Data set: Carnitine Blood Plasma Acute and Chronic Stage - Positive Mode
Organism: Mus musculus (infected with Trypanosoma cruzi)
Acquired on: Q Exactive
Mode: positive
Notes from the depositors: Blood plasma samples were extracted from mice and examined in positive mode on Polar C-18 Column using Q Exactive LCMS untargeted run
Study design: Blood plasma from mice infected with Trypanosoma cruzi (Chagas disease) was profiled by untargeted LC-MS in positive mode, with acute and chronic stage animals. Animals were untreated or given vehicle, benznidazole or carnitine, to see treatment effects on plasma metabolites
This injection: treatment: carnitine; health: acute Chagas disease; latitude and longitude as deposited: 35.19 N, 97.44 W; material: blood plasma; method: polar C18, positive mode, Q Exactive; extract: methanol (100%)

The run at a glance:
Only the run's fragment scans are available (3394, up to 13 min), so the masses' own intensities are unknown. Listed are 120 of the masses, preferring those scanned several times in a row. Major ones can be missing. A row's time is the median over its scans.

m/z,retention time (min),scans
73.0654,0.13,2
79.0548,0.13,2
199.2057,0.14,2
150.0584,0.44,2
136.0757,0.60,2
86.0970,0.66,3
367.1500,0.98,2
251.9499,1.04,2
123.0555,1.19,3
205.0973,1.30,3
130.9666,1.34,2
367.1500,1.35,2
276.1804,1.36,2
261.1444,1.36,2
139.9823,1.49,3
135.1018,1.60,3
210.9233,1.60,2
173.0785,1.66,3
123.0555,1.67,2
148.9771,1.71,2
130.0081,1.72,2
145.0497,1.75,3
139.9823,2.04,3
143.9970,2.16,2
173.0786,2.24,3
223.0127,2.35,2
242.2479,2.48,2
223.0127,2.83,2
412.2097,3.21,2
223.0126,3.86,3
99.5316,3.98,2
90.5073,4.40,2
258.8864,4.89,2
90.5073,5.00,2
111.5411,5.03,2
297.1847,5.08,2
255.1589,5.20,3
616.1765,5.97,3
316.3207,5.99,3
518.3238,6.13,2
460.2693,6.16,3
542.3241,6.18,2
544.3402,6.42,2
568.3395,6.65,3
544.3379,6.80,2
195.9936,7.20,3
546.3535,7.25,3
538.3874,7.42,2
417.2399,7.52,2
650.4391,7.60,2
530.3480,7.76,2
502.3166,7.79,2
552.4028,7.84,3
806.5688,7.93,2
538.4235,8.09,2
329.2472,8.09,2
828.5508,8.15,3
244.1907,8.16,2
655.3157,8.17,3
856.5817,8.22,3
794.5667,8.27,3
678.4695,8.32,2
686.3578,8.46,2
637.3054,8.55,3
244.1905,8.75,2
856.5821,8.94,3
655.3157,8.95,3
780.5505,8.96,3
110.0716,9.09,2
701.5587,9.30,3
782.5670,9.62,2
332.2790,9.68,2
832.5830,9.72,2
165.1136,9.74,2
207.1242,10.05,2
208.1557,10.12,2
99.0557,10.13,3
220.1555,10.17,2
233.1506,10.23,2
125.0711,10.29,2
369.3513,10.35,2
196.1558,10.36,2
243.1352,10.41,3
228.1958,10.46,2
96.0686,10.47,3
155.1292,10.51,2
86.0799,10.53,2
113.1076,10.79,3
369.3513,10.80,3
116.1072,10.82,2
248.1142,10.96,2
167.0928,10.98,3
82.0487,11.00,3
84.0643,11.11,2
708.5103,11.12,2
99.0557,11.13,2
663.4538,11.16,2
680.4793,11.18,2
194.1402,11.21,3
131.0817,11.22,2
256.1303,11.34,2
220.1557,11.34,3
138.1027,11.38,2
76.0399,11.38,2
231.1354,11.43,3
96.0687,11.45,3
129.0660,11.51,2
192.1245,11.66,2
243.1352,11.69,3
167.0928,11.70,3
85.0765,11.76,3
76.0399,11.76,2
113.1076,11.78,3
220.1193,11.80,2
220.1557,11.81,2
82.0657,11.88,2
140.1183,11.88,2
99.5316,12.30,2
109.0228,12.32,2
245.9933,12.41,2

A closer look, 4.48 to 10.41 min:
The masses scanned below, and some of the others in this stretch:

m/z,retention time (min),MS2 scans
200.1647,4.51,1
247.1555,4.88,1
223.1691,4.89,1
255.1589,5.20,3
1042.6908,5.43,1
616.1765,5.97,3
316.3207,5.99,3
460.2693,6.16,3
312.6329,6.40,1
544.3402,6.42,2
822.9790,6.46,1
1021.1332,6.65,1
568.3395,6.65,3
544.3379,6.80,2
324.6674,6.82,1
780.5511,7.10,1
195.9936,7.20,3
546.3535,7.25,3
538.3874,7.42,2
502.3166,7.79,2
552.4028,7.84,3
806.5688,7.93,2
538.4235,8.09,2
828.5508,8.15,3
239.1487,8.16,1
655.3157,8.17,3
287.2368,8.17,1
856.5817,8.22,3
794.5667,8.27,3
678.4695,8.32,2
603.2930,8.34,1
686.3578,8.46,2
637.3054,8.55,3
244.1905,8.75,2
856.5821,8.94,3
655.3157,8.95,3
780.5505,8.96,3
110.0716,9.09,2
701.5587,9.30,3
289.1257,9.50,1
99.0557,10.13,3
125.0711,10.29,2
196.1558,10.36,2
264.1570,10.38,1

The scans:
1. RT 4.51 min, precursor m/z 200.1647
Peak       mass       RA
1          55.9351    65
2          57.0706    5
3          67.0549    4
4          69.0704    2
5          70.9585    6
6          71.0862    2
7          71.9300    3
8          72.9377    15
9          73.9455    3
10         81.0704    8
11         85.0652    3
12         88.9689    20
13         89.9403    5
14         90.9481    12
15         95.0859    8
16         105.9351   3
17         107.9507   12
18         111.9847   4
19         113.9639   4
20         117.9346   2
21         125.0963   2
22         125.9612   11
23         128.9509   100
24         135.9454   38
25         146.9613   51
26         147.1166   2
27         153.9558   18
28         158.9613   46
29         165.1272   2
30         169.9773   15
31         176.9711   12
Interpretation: Ion formula probably C11H22NO2+. The call may need more than this one scan. Much of the strong signal is not assigned to this ion.

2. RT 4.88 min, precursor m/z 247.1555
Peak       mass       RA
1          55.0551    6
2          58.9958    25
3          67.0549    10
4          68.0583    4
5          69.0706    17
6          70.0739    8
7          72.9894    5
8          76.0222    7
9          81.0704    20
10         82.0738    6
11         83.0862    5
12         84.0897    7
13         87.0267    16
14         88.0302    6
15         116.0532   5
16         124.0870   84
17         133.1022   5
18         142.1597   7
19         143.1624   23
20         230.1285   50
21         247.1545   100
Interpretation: Composition C12H24NO2S+; not identified further. The selected precursor is its M+1 isotope peak.

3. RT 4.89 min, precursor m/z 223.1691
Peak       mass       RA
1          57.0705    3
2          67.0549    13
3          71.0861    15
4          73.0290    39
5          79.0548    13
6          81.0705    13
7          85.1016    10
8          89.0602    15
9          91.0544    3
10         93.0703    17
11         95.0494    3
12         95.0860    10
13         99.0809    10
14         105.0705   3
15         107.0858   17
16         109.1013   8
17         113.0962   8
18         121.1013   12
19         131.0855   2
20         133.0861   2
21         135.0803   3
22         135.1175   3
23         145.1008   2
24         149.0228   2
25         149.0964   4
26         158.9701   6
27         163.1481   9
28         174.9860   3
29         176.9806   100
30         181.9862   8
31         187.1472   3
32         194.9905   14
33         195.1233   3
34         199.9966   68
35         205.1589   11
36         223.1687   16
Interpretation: Composition C14H23O2+; not identified further.

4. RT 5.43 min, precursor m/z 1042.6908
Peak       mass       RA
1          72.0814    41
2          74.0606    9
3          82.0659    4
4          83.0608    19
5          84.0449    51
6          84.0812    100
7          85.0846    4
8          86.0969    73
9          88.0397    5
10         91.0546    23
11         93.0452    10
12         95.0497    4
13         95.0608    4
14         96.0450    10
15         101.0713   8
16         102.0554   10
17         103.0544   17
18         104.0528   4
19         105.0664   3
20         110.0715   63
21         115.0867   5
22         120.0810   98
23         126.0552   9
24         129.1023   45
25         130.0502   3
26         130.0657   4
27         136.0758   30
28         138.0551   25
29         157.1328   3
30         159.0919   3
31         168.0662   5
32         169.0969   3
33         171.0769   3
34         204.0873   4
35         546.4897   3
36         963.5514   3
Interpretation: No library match. No formula scored well. Fragments with one fitting formula: 120.0810 C8H10N+, 110.0715 C5H8N3+, 103.0544 C8H7+, 102.0554 C4H8NO2+, 101.0713 C4H9N2O+, 96.0450 C5H6NO+, 93.0452 C5H5N2+, 91.0546 C7H7+, 86.0969 C5H12N+, 84.0812 C5H10N+, 84.0449 C4H6NO+, 83.0608 C4H7N2+, 74.0606 C3H8NO+, 72.0814 C4H10N+. Commonly read as 120.0810 (phenylalanine immonium), 110.0715 (histidine immonium), 91.0546 (benzyl or tropylium), though other structures fit.

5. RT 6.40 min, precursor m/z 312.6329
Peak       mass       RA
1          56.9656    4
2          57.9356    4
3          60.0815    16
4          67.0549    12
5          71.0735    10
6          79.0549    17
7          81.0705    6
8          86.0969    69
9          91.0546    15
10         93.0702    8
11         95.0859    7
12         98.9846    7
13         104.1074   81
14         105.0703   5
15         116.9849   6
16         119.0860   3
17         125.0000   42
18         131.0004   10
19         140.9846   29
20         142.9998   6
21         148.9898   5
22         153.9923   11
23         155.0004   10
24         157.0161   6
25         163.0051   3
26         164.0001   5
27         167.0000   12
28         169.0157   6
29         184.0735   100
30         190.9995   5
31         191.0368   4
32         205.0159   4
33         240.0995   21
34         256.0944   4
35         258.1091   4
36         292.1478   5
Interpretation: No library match. No formula scored well. Fragments with one fitting formula: 105.0703 C8H9+, 104.1074 C5H14NO+, 95.0859 C7H11+, 93.0702 C7H9+, 91.0546 C7H7+, 86.0969 C5H12N+, 81.0705 C6H9+, 79.0549 C6H7+, 67.0549 C5H7+, 60.0815 C3H10N+. Commonly read as 104.1074 (choline), 91.0546 (benzyl or tropylium), though other structures fit.

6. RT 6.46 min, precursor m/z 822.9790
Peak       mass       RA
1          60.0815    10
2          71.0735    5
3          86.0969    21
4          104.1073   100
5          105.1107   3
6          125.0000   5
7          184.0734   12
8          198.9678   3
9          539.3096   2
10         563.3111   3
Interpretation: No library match. No formula scored well. Fragments with one fitting formula: 104.1073 C5H14NO+, 86.0969 C5H12N+, 60.0815 C3H10N+. Commonly read as 104.1073 (choline), though other structures fit.

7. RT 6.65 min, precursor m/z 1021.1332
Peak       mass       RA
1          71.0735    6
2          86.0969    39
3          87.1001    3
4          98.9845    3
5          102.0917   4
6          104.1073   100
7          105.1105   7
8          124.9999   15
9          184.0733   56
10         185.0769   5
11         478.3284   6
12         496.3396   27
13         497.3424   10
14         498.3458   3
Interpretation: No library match. No formula scored well. Fragments with one fitting formula: 104.1073 C5H14NO+, 86.0969 C5H12N+. Commonly read as 104.1073 (choline), though other structures fit.

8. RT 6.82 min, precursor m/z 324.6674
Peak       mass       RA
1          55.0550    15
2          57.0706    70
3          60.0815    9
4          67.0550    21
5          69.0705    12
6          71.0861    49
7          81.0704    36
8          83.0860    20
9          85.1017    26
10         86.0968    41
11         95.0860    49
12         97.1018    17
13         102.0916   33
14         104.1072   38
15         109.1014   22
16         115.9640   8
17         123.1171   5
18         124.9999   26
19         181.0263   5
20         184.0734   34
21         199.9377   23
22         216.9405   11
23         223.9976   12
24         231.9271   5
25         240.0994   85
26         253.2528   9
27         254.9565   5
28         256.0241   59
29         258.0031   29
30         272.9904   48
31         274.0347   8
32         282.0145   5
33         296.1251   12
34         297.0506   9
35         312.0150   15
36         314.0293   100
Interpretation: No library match. No formula scored well. Fragments with one fitting formula: 123.1171 C9H15+, 109.1014 C8H13+, 104.1072 C5H14NO+, 102.0916 C5H12NO+, 97.1018 C7H13+, 95.0860 C7H11+, 86.0968 C5H12N+, 85.1017 C6H13+, 83.0860 C6H11+, 81.0704 C6H9+, 71.0861 C5H11+, 69.0705 C5H9+, 67.0550 C5H7+, 60.0815 C3H10N+, 57.0706 C4H9+, 55.0550 C4H7+. Commonly read as 104.1072 (choline), though other structures fit.

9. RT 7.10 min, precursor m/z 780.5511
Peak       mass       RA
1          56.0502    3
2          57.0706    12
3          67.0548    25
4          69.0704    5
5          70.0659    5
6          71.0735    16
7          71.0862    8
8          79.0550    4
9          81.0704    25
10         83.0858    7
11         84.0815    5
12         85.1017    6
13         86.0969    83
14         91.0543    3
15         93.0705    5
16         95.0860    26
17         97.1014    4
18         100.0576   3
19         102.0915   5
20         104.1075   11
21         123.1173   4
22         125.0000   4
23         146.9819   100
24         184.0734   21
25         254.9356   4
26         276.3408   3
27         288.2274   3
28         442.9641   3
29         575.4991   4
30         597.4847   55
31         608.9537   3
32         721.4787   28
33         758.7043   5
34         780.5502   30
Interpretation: Likely formula C42H80NO8P ([M+Na]+, ion C42H80NNaO8P+). Confidence 0.89. Class: Glycerophospholipids.
Fragment ions: 780.5502 = C42H80NNaO8P+ (precursor); 721.4787 = C39H71NaO8P+; 146.9819 = C2H5NaO4P+; 104.1075 = C5H14NO+; 102.0915 = C5H12NO+; 95.0860 = C7H11+; 93.0705 = C7H9+; 86.0969 = C5H12N+; 85.1017 = C6H13+; 84.0815 = C5H10N+; 83.0858 = C6H11+; 81.0704 = C6H9+; 79.0550 = C6H7+; 71.0862 = C5H11+; 70.0659 = C4H8N+; 69.0704 = C5H9+; 67.0548 = C5H7+; 57.0706 = C4H9+

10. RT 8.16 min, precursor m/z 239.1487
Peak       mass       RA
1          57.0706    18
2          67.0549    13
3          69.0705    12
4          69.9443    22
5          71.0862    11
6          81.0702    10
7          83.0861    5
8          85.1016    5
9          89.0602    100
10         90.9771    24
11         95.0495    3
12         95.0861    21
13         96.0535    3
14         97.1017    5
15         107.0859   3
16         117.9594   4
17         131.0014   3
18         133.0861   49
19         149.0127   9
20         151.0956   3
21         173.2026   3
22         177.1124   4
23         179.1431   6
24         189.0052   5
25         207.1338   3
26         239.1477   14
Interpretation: Tentatively pentaethylene glycol, OCCOCCOCCOCCOCCO or a related isomer (C10H22O6, [M+H]+). Confidence 0.59.
Fragment ions: 239.1477 = C10H23O6+ (precursor); 133.0861 = C6H13O3+; 97.1017 = C7H13+; 95.0861 = C7H11+; 89.0602 = C4H9O2+; 85.1016 = C6H13+; 83.0861 = C6H11+; 81.0702 = C6H9+; 71.0862 = C5H11+; 69.0705 = C5H9+; 67.0549 = C5H7+; 57.0706 = C4H9+
Ranked candidates for C10H22O6 [M+H]+: pentaethylene glycol, OCCOCCOCCOCCOCCO, p=47%; none of these, p=53%

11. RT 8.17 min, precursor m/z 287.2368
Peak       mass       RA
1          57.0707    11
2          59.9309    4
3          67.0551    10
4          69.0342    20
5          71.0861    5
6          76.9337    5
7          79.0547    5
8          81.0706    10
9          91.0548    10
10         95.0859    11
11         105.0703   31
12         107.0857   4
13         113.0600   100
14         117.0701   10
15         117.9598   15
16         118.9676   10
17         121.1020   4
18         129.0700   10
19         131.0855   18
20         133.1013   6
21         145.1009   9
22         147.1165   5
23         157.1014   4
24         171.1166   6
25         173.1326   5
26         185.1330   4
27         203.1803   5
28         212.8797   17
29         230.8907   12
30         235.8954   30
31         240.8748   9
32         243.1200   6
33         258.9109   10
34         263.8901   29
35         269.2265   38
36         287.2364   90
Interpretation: Ion formula probably C20H31O+.

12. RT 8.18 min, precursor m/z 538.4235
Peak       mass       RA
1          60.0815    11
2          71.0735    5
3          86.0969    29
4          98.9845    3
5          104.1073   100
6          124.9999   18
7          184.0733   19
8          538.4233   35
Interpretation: Likely formula C28H60NO6P ([M+H]+, ion C28H61NO6P+). Confidence 0.88. Class: Glycerophospholipids.
Fragment ions: 538.4233 = C28H61NO6P+ (precursor); 184.0733 = C5H15NO4P+; 124.9999 = C2H6O4P+; 104.1073 = C5H14NO+; 86.0969 = C5H12N+; 60.0815 = C3H10N+

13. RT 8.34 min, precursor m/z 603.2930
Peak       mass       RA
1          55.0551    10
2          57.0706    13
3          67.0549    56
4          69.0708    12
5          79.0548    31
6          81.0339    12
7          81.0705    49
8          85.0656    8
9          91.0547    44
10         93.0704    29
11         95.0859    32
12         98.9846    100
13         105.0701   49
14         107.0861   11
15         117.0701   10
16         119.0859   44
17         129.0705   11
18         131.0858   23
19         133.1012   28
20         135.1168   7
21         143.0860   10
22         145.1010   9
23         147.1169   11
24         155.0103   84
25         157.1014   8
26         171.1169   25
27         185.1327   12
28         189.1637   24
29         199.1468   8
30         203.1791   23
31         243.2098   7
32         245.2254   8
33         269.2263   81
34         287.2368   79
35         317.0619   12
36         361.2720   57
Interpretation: Ion formula probably C29H48O11P+. Confidence 0.69.
Fragment ions: 287.2368 = C20H31O+; 269.2263 = C20H29+; 203.1791 = C15H23+; 189.1637 = C14H21+; 185.1327 = C14H17+; 171.1169 = C13H15+; 157.1014 = C12H13+; 155.0103 = C3H8O5P+; 147.1169 = C11H15+; 145.1010 = C11H13+; 143.0860 = C11H11+; 135.1168 = C10H15+; 133.1012 = C10H13+; 131.0858 = C10H11+; 129.0705 = C10H9+; 119.0859 = C9H11+; 117.0701 = C9H9+; 107.0861 = C8H11+; 105.0701 = C8H9+; 98.9846 = H4O4P+; 95.0859 = C7H11+; 93.0704 = C7H9+; 91.0547 = C7H7+; 85.0656 = C5H9O+; 81.0705 = C6H9+; 81.0339 = C5H5O+; 79.0548 = C6H7+; 69.0708 = C5H9+; 67.0549 = C5H7+; 57.0706 = C4H9+; 55.0551 = C4H7+

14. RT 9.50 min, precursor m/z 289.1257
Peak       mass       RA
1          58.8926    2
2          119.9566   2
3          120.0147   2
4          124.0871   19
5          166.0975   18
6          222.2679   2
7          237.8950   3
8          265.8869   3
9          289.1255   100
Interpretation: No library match. No formula scored well. Fragments with one fitting formula: 166.0975 C8H12N3O+, 124.0871 C6H10N3+.

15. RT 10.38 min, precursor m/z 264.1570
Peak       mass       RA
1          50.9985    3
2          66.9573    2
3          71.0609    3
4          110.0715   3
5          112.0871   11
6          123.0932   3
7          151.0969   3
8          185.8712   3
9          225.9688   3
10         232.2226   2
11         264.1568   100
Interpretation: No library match. No formula scored well. Fragments with one fitting formula: 112.0871 C5H10N3+, 71.0609 C3H7N2+.

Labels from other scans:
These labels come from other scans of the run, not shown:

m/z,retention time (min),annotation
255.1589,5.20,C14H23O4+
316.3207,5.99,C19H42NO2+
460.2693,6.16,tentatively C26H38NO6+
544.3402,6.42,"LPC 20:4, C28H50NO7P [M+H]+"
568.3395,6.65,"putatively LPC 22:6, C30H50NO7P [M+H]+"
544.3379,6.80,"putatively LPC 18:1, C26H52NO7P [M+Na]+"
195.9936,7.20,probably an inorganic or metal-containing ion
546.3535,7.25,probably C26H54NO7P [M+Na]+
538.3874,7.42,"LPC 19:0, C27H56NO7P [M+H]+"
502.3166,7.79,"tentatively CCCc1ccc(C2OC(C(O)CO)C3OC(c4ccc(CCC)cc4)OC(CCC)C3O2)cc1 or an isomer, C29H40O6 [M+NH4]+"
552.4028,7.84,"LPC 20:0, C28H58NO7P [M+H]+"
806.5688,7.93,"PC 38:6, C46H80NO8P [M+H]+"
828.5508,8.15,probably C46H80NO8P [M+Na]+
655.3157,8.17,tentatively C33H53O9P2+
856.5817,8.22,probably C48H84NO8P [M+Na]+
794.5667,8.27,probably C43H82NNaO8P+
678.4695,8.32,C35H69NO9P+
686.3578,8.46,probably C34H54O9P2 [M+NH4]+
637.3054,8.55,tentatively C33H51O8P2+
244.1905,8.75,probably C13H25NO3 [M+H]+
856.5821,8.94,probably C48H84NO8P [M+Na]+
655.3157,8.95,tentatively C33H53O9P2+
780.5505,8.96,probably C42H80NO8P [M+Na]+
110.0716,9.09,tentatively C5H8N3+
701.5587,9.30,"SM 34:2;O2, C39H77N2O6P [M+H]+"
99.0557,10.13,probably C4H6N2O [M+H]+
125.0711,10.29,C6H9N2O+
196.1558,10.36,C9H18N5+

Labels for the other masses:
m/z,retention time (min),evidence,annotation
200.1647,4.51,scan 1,tentatively C11H22NO2+ (the spectrum may be mixed)
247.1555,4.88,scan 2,perhaps an isotope peak of C12H24NO2S+
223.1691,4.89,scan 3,probably C14H23O2+
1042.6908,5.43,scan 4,unknown
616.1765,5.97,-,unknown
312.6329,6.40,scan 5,unknown
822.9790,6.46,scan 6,unknown
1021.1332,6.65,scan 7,unknown
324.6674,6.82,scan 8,unknown
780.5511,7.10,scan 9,probably C42H80NO8P [M+Na]+
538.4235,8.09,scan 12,probably C28H60NO6P [M+H]+
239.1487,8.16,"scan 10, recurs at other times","tentatively pentaethylene glycol or an isomer, C10H22O6 [M+H]+, usually a lab contaminant (perhaps background, or a peak's tail)"
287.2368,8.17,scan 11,tentatively C20H31O+
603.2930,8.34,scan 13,tentatively C29H48O11P+
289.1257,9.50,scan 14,unknown
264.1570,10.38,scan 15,unknown